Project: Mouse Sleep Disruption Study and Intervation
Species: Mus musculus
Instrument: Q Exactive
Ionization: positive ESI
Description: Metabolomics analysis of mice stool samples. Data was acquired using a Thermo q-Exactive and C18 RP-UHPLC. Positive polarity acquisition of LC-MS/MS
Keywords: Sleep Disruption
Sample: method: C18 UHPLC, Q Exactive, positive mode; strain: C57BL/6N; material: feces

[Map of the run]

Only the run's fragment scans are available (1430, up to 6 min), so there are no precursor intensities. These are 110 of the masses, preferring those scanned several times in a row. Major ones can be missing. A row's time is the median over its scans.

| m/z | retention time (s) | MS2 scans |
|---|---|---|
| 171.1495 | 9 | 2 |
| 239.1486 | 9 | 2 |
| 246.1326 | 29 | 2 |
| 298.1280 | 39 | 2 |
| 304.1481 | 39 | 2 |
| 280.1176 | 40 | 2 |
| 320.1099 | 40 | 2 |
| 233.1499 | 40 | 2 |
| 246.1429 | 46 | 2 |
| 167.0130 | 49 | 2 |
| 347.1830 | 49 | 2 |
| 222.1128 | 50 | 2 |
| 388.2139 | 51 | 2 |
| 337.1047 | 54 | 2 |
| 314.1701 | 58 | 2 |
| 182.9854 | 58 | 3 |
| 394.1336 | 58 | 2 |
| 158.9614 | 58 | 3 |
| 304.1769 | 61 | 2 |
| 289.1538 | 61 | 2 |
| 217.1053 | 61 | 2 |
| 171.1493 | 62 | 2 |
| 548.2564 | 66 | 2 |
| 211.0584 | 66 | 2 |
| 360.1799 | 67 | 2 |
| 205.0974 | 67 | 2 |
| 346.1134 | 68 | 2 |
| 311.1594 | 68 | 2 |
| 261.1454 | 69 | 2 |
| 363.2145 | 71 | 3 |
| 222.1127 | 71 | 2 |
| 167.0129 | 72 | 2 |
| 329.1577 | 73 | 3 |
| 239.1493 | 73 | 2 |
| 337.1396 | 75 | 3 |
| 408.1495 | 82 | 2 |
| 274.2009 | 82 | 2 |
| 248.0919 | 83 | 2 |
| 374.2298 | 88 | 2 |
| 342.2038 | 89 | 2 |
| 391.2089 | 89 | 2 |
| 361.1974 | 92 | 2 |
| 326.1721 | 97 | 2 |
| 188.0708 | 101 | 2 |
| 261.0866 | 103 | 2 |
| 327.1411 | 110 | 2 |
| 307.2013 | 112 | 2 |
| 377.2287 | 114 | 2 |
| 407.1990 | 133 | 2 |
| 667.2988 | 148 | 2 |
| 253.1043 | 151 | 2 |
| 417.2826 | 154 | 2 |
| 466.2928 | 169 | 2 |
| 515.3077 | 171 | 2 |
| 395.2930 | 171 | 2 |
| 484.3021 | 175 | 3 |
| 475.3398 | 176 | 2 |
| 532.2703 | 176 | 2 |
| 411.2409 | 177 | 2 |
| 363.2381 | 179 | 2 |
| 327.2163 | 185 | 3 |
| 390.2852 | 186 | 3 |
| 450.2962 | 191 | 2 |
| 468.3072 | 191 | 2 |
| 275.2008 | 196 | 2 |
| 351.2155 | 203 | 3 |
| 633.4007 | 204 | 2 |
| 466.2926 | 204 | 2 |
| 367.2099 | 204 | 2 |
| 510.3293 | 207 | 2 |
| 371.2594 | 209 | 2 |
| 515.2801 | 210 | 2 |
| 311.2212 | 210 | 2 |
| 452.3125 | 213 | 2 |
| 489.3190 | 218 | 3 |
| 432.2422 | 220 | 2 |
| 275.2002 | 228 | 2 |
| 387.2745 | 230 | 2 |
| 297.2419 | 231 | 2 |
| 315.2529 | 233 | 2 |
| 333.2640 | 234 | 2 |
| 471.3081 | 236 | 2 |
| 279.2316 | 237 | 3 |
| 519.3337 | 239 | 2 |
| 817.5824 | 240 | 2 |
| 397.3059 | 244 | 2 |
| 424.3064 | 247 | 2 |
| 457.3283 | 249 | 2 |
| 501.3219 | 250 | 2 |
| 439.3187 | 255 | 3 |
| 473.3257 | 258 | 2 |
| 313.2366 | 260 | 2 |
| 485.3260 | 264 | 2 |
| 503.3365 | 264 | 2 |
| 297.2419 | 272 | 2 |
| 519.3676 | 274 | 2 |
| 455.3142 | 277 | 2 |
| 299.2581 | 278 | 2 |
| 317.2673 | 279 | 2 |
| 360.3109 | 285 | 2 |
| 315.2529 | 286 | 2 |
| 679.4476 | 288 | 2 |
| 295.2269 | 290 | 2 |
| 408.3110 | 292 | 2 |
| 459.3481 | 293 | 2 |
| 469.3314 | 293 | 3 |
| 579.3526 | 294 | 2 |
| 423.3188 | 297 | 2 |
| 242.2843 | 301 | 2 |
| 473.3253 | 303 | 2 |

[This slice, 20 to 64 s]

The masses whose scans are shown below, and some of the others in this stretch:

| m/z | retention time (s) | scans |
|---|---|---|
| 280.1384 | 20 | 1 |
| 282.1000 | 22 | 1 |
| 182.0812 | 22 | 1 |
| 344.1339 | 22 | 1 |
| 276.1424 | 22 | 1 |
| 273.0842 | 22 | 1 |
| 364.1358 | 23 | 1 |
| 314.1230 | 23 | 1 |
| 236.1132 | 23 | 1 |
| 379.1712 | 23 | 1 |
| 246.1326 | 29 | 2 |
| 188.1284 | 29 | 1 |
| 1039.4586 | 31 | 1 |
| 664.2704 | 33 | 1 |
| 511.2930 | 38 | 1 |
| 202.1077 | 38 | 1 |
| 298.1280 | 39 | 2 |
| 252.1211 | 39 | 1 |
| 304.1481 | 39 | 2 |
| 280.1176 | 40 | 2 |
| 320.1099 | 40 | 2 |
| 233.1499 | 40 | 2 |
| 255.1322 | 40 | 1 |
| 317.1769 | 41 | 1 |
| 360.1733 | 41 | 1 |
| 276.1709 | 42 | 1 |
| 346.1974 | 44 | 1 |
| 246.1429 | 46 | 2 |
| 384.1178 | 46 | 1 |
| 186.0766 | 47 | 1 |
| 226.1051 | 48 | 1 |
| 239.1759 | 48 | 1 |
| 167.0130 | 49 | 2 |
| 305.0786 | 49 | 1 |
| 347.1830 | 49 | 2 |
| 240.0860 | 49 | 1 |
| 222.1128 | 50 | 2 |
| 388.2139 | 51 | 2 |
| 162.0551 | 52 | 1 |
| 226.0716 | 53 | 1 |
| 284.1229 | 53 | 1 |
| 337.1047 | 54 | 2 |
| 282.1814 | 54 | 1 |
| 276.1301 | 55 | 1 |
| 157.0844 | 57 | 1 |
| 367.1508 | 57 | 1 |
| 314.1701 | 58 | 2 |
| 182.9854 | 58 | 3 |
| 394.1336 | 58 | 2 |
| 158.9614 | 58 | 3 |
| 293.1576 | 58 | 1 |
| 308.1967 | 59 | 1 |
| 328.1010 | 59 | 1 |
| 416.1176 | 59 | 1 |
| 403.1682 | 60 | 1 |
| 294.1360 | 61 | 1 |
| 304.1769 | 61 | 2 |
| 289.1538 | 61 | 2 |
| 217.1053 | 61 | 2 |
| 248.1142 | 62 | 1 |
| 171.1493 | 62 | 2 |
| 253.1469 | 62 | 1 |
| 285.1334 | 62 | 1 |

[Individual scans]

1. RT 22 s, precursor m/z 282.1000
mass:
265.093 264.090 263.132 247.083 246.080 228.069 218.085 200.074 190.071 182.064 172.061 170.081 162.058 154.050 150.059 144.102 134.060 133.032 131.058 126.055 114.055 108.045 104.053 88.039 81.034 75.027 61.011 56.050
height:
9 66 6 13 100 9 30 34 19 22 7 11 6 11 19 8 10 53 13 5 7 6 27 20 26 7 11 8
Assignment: C10H20NO6S+; most likely C10H19NO6S as [M+H]+. No structure assigned. Estimated probability 0.86.
Annotated peaks: 56.050 C3H6N+ | 61.011 C2H5S+ | 75.027 C3H7S+ | 81.034 C5H5O+ | 88.039 C3H6NO2+ | 104.053 C4H10NS+ | 108.045 C6H6NO+ | 114.055 C5H8NO2+ | 126.055 C6H8NO2+ | 133.032 C5H9O2S+ | 134.060 C8H8NO+ | 144.102 C7H14NO2+ | 150.059 C5H12NO2S+ | 154.050 C7H8NO3+ | 162.058 C6H12NO2S+ | 170.081 C8H12NO3+ | 172.061 C7H10NO4+ | 182.064 C9H12NOS+ | 190.071 C7H12NO5+ | 200.074 C9H14NO2S+ | 218.085 C9H16NO3S+ | 228.069 C10H14NO3S+ | 246.080 C10H16NO4S+ | 264.090 C10H18NO5S+
Ranked candidates for C10H19NO6S [M+H]+: CSCCC(NCC(=O)C(O)C(O)CO)C(=O)O, p=0.12 | something else, p=0.88

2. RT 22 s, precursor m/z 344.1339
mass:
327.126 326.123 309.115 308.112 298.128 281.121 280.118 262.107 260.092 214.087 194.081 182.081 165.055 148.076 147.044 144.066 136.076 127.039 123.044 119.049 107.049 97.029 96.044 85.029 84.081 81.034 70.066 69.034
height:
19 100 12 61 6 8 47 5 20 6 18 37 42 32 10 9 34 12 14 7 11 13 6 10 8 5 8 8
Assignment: C15H22NO8+; most likely C15H21NO8 as [M+H]+. No structure assigned. Estimated probability 0.96. Class: Carboxylic acids and derivatives.
Annotated peaks: 69.034 C4H5O+ | 70.066 C4H8N+ | 81.034 C5H5O+ | 84.081 C5H10N+ | 85.029 C4H5O2+ | 96.044 C5H6NO+ | 97.029 C5H5O2+ | 107.049 C7H7O+ | 119.049 C8H7O+ | 123.044 C7H7O2+ | 127.039 C6H7O3+ | 136.076 C8H10NO+ | 144.066 C6H10NO3+ | 147.044 C9H7O2+ | 148.076 C9H10NO+ | 165.055 C9H9O3+ | 182.081 C9H12NO3+ | 194.081 C10H12NO3+ | 214.087 C13H12NO2+ | 260.092 C14H14NO4+ | 262.107 C14H16NO4+ | 280.118 C14H18NO5+ | 298.128 C14H20NO6+ | 308.112 C15H18NO6+ | 326.123 C15H20NO7+
Ranked candidates for C15H21NO8 [M+H]+: N-(1-deoxy-fructopyranos-1-yl)-tyrosine betaine, O=C(O)C(Cc1ccc(O)cc1)NCC1(O)OCC(O)C(O)C1O, p=0.18 | N-Fructosyl tyrosine, O=C(O)C(Cc1ccc(O)cc1)NCC1(O)OC(CO)C(O)C1O, p=0.17 | O=C(O)C(Cc1ccc(O)cc1)NCC(=O)C(O)C(O)C(O)CO, p=0.03 | something else, p=0.62

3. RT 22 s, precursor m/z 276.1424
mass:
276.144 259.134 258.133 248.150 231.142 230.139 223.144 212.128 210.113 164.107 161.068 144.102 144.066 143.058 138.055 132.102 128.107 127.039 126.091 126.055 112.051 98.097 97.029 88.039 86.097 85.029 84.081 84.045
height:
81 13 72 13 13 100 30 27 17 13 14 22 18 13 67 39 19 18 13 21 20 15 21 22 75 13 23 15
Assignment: Tentative composition C12H22NO6+. Estimated probability 0.80.
Annotated peaks: 84.045 C4H6NO+ | 84.081 C5H10N+ | 85.029 C4H5O2+ | 86.097 C5H12N+ | 88.039 C3H6NO2+ | 97.029 C5H5O2+ | 98.097 C6H12N+ | 126.055 C6H8NO2+ | 126.091 C7H12NO+ | 127.039 C6H7O3+ | 128.107 C7H14NO+ | 132.102 C6H14NO2+ | 138.055 C7H8NO2+ | 144.066 C6H10NO3+ | 144.102 C7H14NO2+ | 164.107 C10H14NO+ | 210.113 C11H16NO3+ | 212.128 C11H18NO3+ | 230.139 C11H20NO4+ | 248.150 C11H22NO5+ | 258.133 C12H20NO5+ | 276.144 precursor

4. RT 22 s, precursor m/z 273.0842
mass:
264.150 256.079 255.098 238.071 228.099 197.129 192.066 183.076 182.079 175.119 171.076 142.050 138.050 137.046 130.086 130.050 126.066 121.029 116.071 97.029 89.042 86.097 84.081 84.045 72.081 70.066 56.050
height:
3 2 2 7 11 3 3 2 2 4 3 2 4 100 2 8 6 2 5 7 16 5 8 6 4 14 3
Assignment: The ion at 137.046 would be the monomer if this is a proton-bound dimer. Fragments with one fitting formula: 130.050 C5H8NO3+, 116.071 C5H10NO2+, 84.081 C5H10N+, 84.045 C4H6NO+, 70.066 C4H8N+. Formula: undetermined. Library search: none.

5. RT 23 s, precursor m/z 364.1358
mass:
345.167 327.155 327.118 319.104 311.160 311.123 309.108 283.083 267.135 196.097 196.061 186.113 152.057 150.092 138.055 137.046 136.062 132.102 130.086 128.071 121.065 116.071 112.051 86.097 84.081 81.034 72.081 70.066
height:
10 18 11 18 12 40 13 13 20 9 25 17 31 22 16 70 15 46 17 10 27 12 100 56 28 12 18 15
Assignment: Fragments with one fitting formula: 150.092 C9H12NO+, 138.055 C7H8NO2+, 130.086 C6H12NO2+, 121.065 C8H9O+, 116.071 C5H10NO2+, 86.097 C5H12N+, 84.081 C5H10N+, 81.034 C5H5O+, 72.081 C4H10N+, 70.066 C4H8N+. Formula: undetermined. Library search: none.

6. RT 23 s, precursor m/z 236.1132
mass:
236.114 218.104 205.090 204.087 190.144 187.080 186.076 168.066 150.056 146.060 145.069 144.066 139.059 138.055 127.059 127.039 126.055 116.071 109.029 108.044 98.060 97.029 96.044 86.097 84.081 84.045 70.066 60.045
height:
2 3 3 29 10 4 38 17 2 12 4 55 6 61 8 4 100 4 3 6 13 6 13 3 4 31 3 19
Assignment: Likely Methyl 2-acetamido-2-deoxy-glucopyranoside, COC1OC(CO)C(O)C(O)C1NC(C)=O or a close isomer (C9H17NO6, [M+H]+). Estimated probability 0.83. Class: Organooxygen compounds.
Annotated peaks: 60.045 C2H6NO+ | 84.045 C4H6NO+ | 96.044 C5H6NO+ | 97.029 C5H5O2+ | 98.060 C5H8NO+ | 108.044 C6H6NO+ | 126.055 C6H8NO2+ | 127.039 C6H7O3+ | 138.055 C7H8NO2+ | 144.066 C6H10NO3+ | 146.060 C9H8NO+ | 168.066 C8H10NO3+ | 186.076 C8H12NO4+ | 204.087 C8H14NO5+ | 236.114 precursor
Ranked candidates for C9H17NO6 [M+H]+: Methyl 2-acetamido-2-deoxy-glucopyranoside, COC1OC(CO)C(O)C(O)C1NC(C)=O, p=0.29 | COC1OC(CO)C(O)C(NC(C)=O)C1O, p=0.04 | COC1OC(C(O)CO)C(O)C1NC(C)=O, p=0.03 | something else, p=0.64

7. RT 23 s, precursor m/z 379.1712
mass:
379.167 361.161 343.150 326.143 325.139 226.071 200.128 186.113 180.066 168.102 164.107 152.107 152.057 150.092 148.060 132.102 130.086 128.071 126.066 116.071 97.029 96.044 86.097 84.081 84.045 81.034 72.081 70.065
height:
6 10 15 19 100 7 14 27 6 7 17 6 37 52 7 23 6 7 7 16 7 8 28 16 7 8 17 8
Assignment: C15H27N2O9+; most likely C15H26N2O9 as [M+H]+. No structure assigned. Estimated probability 0.81.
Annotated peaks: 70.065 C4H8N+ | 72.081 C4H10N+ | 81.034 C5H5O+ | 84.045 C4H6NO+ | 84.081 C5H10N+ | 86.097 C5H12N+ | 96.044 C5H6NO+ | 97.029 C5H5O2+ | 116.071 C5H10NO2+ | 128.071 C6H10NO2+ | 130.086 C6H12NO2+ | 132.102 C6H14NO2+ | 148.060 C5H10NO4+ | 150.092 C9H12NO+ | 152.107 C9H14NO+ | 164.107 C10H14NO+ | 168.102 C9H14NO2+ | 180.066 C9H10NO3+ | 186.113 C9H16NO3+ | 200.128 C10H18NO3+ | 325.139 C15H21N2O6+ | 343.150 C15H23N2O7+ | 361.161 C15H25N2O8+
Ranked candidates for C15H26N2O9 [M+H]+: CC(C)C(NCC1(O)OCC(O)C1O)C(=O)NC(CCC(=O)O)C(=O)O (in silico), p=0.17 | something else, p=0.83

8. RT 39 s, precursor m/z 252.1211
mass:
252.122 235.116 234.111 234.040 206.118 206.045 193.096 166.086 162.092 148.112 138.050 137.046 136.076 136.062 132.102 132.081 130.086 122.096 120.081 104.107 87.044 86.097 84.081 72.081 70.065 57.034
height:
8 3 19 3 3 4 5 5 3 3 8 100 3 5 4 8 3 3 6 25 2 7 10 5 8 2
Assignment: Neutral losses: H2O to 234.111. Fragments with one fitting formula: 104.107 C5H14NO+, 86.097 C5H12N+, 84.081 C5H10N+, 72.081 C4H10N+, 70.065 C4H8N+. Formula: undetermined. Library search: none.

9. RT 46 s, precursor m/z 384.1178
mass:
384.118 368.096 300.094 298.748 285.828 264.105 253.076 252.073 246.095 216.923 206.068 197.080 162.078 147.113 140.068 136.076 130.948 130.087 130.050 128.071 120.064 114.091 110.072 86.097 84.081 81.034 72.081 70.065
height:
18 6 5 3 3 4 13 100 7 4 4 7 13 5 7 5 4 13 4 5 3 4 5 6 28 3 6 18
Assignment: Fragments with one fitting formula: 130.087 C6H12NO2+, 128.071 C6H10NO2+, 86.097 C5H12N+, 84.081 C5H10N+, 72.081 C4H10N+, 70.065 C4H8N+. Formula: undetermined. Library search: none.

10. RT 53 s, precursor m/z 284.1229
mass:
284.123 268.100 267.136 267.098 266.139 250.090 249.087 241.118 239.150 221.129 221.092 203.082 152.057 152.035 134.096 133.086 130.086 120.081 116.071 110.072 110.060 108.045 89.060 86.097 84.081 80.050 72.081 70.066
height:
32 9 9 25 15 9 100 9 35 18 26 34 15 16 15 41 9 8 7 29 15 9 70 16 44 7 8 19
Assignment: Tentative composition C12H18N3O5+. This scan alone may not settle the call. Estimated probability 0.77.
Annotated peaks: 70.066 C4H8N+ | 72.081 C4H10N+ | 80.050 C5H6N+ | 84.081 C5H10N+ | 86.097 C5H12N+ | 89.060 C4H9O2+ | 108.045 C6H6NO+ | 110.060 C6H8NO+ | 110.072 C5H8N3+ | 116.071 C5H10NO2+ | 120.081 C8H10N+ | 130.086 C6H12NO2+ | 134.096 C9H12N+ | 152.035 C7H6NO3+ | 203.082 C11H11N2O2+ | 221.092 C11H13N2O3+ | 241.118 C11H17N2O4+ | 249.087 C12H13N2O4+ | 267.098 C12H15N2O5+ | 284.123 precursor

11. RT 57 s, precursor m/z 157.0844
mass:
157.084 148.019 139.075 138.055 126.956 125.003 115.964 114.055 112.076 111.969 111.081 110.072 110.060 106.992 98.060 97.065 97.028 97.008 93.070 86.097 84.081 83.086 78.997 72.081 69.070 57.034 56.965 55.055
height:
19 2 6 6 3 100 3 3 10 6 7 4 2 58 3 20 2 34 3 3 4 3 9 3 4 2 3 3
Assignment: Tentative composition C6H14NaO3+. Some main peaks are unassigned, so the spectrum may be mixed.

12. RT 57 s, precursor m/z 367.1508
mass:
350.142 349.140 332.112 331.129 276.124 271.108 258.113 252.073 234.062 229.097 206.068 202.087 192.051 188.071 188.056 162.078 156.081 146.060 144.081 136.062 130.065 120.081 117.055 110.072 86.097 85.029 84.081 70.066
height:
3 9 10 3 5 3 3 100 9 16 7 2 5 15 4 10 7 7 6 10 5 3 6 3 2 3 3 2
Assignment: [M+H]+ of C17H22N2O7; a weak lead is 1-beta-D-Glucopyranosyl-L-tryptophan, NC(Cc1cn(C2OC(CO)C(O)C(O)C2O)c2ccccc12)C(=O)O or something close to it. Estimated probability 0.51.
Annotated peaks: 117.055 C5H9O3+ | 130.065 C9H8N+ | 144.081 C10H10N+ | 146.060 C9H8NO+ | 156.081 C11H10N+ | 188.056 C7H10NO5+ | 188.071 C11H10NO2+ | 192.051 C6H10NO6+ | 229.097 C13H13N2O2+ | 234.062 C8H12NO7+ | 252.073 C11H12N2O5+• | 276.124 C15H18NO4+ | 332.112 C17H18NO6+ | 349.140 C17H21N2O6+

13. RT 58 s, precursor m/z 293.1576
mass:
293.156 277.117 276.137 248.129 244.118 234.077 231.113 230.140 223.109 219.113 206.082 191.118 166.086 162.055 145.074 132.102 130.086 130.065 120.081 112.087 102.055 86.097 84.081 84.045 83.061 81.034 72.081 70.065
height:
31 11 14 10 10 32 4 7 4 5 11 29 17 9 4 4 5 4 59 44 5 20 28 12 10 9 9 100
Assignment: Fragments with one fitting formula: 120.081 C8H10N+, 112.087 C5H10N3+, 102.055 C4H8NO2+, 86.097 C5H12N+, 84.081 C5H10N+, 84.045 C4H6NO+, 83.061 C4H7N2+, 81.034 C5H5O+, 72.081 C4H10N+, 70.065 C4H8N+. Formula: undetermined. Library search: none.

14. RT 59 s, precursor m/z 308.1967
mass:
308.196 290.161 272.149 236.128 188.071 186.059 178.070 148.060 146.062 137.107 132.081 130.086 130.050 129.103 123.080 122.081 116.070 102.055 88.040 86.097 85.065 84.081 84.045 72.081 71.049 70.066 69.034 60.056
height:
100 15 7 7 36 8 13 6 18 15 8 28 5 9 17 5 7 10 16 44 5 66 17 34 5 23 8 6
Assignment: Composition C16H26N3O3+; not identified further. This scan alone may not settle the call. Estimated probability 0.93.
Annotated peaks: 69.034 C4H5O+ | 70.066 C4H8N+ | 71.049 C4H7O+ | 72.081 C4H10N+ | 84.045 C4H6NO+ | 84.081 C5H10N+ | 85.065 C5H9O+ | 86.097 C5H12N+ | 88.040 C3H6NO2+ | 102.055 C4H8NO2+ | 116.070 C5H10NO2+ | 122.081 C4H12NO3+ | 123.080 C8H11O+ | 129.103 C6H13N2O+ | 130.050 C5H8NO3+ | 130.086 C6H12NO2+ | 132.081 C9H10N+ | 137.107 C8H13N2+ | 236.128 C13H18NO3+ | 308.196 precursor

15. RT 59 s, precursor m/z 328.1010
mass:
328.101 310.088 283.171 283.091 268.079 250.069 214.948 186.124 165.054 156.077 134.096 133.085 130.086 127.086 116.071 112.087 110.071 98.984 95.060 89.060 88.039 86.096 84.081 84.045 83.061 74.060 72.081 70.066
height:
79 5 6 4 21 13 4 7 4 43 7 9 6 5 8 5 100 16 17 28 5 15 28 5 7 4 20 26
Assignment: Tentative composition C12H19NNaO8+. Estimated probability 0.57.
Annotated peaks: 70.066 C4H8N+ | 72.081 C4H10N+ | 84.045 C4H6NO+ | 84.081 C5H10N+ | 86.096 C5H12N+ | 88.039 C3H6NO2+ | 89.060 C4H9O2+ | 116.071 C5H10NO2+ | 130.086 C6H12NO2+ | 134.096 C9H12N+ | 165.054 C9H9O3+ | 250.069 C10H13NNaO5+ | 268.079 C10H15NNaO6+ | 310.088 C12H17NNaO7+ | 328.101 precursor

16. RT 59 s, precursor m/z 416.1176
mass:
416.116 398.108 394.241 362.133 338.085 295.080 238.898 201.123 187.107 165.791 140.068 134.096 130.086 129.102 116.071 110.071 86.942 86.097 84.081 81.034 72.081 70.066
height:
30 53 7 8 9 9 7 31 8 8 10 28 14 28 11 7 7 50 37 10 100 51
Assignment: C15H23NNaO11+; most likely C15H23NO11 as [M+Na]+. No structure assigned. This ion alone may not settle the call. Estimated probability 0.88.
Annotated peaks: 70.066 C4H8N+ | 72.081 C4H10N+ | 81.034 C5H5O+ | 84.081 C5H10N+ | 86.097 C5H12N+ | 116.071 C5H10NO2+ | 130.086 C6H12NO2+ | 134.096 C9H12N+ | 140.068 C5H11NNaO2+ | 338.085 C13H17NNaO8+ | 398.108 C15H21NNaO10+ | 416.116 precursor

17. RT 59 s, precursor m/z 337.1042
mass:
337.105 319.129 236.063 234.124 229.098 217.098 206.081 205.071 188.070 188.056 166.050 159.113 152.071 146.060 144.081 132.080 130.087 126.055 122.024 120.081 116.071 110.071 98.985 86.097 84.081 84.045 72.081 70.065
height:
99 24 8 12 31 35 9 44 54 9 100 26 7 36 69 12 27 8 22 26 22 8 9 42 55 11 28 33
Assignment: Fragments with one fitting formula: 152.071 C8H10NO2+, 144.081 C10H10N+, 132.080 C9H10N+, 130.087 C6H12NO2+, 120.081 C8H10N+, 116.071 C5H10NO2+, 86.097 C5H12N+, 84.081 C5H10N+, 84.045 C4H6NO+, 72.081 C4H10N+, 70.065 C4H8N+. Ranked ion formulas (unconfirmed): C15H17N2O7+, score 0.19. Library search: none.

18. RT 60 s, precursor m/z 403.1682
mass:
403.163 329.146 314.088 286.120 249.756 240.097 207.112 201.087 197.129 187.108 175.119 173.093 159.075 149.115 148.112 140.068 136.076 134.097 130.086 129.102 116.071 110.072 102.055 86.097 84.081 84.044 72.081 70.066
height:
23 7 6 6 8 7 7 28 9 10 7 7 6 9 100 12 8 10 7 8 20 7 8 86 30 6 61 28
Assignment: C15H28N2NaO9+; most likely C15H28N2O9 as [M+Na]+. No structure assigned. This ion alone may not settle the call. Estimated probability 0.86.
Annotated peaks: 70.066 C4H8N+ | 72.081 C4H10N+ | 84.044 C4H6NO+ | 84.081 C5H10N+ | 86.097 C5H12N+ | 102.055 C4H8NO2+ | 116.071 C5H10NO2+ | 129.102 C6H13N2O+ | 130.086 C6H12NO2+ | 134.097 C9H12N+ | 136.076 C8H10NO+ | 140.068 C5H11NNaO2+ | 148.112 C10H14N+ | 173.093 C7H13N2O3+ | 187.108 C8H15N2O3+ | 197.129 C10H17N2O2+ | 201.087 C8H13N2O4+ | 207.112 C11H15N2O2+

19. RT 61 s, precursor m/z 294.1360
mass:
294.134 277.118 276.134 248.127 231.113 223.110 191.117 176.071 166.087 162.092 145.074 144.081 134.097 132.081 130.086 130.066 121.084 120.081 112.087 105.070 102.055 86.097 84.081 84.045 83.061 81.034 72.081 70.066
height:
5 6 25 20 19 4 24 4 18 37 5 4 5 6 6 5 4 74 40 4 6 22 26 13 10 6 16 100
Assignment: C15H20NO5+; most likely C15H19NO5 as [M+H]+. No structure assigned. Estimated probability 0.71.
Annotated peaks: 70.066 C4H8N+ | 72.081 C4H10N+ | 81.034 C5H5O+ | 84.045 C4H6NO+ | 84.081 C5H10N+ | 86.097 C5H12N+ | 102.055 C4H8NO2+ | 105.070 C8H9+ | 120.081 C8H10N+ | 130.066 C9H8N+ | 130.086 C6H12NO2+ | 132.081 C9H10N+ | 134.097 C9H12N+ | 162.092 C10H12NO+ | 166.087 C9H12NO2+ | 176.071 C10H10NO2+ | 248.127 C14H18NO3+ | 294.134 precursor

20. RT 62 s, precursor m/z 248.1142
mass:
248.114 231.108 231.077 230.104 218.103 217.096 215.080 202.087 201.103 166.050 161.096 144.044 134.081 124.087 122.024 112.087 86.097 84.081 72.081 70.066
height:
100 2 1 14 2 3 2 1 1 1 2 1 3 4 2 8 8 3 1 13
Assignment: Tentative composition C11H14N5O2+. This scan alone may not settle the call. Estimated probability 0.73.
Annotated peaks: 70.066 C4H8N+ | 84.081 C5H10N+ | 112.087 C5H10N3+ | 122.024 C6H4NO2+ | 124.087 C6H10N3+ | 144.044 C9H6NO+ | 215.080 C10H9N5O+• | 217.096 C10H11N5O+• | 218.103 C10H12N5O+ | 230.104 C11H12N5O+ | 248.114 precursor

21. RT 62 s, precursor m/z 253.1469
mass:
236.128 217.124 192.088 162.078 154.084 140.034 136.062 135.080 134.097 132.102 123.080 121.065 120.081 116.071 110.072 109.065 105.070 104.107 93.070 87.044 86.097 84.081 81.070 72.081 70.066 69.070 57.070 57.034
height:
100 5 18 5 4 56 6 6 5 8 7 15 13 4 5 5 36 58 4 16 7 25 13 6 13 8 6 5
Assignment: Fragments with one fitting formula: 120.081 C8H10N+, 105.070 C8H9+, 86.097 C5H12N+, 84.081 C5H10N+, 81.070 C6H9+, 72.081 C4H10N+, 70.066 C4H8N+, 69.070 C5H9+, 57.070 C4H9+. Formula: undetermined. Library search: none.

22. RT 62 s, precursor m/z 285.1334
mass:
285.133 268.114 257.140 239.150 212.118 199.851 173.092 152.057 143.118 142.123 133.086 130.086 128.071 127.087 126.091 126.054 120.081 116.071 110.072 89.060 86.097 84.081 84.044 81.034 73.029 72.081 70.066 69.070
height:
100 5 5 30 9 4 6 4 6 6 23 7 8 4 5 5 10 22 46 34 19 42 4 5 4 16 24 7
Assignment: Fragments with one fitting formula: 142.123 C8H16NO+, 127.087 C6H11N2O+, 120.081 C8H10N+, 116.071 C5H10NO2+, 89.060 C4H9O2+, 86.097 C5H12N+, 84.081 C5H10N+, 84.044 C4H6NO+, 81.034 C5H5O+, 73.029 C3H5O2+, 72.081 C4H10N+, 70.066 C4H8N+, 69.070 C5H9+. Formula: undetermined. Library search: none.

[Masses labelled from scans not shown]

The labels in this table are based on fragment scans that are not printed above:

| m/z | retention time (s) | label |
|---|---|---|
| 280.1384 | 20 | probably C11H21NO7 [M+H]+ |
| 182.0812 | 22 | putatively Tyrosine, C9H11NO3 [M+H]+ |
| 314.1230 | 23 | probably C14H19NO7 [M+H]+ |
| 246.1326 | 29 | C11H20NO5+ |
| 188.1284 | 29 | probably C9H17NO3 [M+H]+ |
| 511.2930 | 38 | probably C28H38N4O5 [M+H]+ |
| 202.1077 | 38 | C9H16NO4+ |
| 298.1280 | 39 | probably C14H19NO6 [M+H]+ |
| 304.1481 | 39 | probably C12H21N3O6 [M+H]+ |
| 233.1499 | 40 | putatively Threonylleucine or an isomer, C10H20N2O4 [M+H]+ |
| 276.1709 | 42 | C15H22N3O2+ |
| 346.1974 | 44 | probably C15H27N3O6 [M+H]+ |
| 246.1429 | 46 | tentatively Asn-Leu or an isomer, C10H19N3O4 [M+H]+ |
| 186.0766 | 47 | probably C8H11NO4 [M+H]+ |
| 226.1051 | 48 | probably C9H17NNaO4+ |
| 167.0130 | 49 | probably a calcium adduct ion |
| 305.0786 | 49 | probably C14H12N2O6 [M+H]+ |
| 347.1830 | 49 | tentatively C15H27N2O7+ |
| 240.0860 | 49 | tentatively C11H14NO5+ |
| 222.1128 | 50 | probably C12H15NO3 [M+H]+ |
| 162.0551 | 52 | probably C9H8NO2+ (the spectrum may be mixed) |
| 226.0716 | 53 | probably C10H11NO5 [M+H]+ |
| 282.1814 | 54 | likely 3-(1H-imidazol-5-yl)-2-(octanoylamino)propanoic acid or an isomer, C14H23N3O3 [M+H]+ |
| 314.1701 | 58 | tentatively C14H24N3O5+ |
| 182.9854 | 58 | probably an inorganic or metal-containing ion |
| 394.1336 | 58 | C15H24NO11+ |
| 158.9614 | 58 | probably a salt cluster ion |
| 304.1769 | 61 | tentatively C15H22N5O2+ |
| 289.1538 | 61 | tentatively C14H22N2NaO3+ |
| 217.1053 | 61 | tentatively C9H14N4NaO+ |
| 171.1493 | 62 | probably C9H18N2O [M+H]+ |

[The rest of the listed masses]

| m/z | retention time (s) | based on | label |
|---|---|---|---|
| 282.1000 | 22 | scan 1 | probably C10H19NO6S [M+H]+ |
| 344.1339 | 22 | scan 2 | probably C15H21NO8 [M+H]+ |
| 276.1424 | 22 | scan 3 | tentatively C12H22NO6+ |
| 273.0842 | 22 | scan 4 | no label |
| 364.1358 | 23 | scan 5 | no label |
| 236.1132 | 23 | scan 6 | likely Methyl 2-acetamido-2-deoxy-glucopyranoside or an isomer, C9H17NO6 [M+H]+ |
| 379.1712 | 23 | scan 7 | probably C15H26N2O9 [M+H]+ |
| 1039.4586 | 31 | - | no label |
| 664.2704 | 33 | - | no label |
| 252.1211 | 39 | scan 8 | no label |
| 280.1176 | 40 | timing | probably [M+H-H2O]+ of the molecule that gives 298.1280 (C14H19NO6) |
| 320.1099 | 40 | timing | probably [M+Na]+ of the molecule that gives 298.1280 (C14H19NO6) |
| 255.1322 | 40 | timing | probably [M+Na]+ of the molecule that gives 233.1499 (putatively Threonylleucine or an isomer) |
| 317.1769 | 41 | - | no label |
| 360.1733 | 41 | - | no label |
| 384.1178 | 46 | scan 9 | no label |
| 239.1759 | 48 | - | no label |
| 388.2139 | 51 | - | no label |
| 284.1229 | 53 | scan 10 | tentatively C12H18N3O5+ |
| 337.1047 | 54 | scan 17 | no label |
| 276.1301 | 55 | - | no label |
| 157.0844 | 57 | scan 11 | tentatively C6H14NaO3+ (the spectrum may be mixed) |
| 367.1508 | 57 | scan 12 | tentatively 1-beta-D-Glucopyranosyl-L-tryptophan or an isomer, C17H22N2O7 [M+H]+ |
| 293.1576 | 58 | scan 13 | no label |
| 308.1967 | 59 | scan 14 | probably C16H26N3O3+ |
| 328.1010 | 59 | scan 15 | tentatively C12H19NNaO8+ |
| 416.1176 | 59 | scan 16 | probably C15H23NO11 [M+Na]+ |
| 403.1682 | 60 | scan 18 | probably C15H28N2O9 [M+Na]+ |
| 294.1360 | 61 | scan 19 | probably C15H19NO5 [M+H]+ |
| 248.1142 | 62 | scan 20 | tentatively C11H14N5O2+ |
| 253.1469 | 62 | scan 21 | no label |
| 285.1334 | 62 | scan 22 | no label |

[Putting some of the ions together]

- At 39 s, 3 masses probably come from one molecule, C14H19NO6: 298.1280 [M+H]+, 320.1099 [M+Na]+ and 280.1176 [M+H-H2O]+.
- At 40 s, 2 masses probably come from one molecule, putatively Threonylleucine or an isomer (C10H20N2O4): 233.1499 [M+H]+ and 255.1322 [M+Na]+.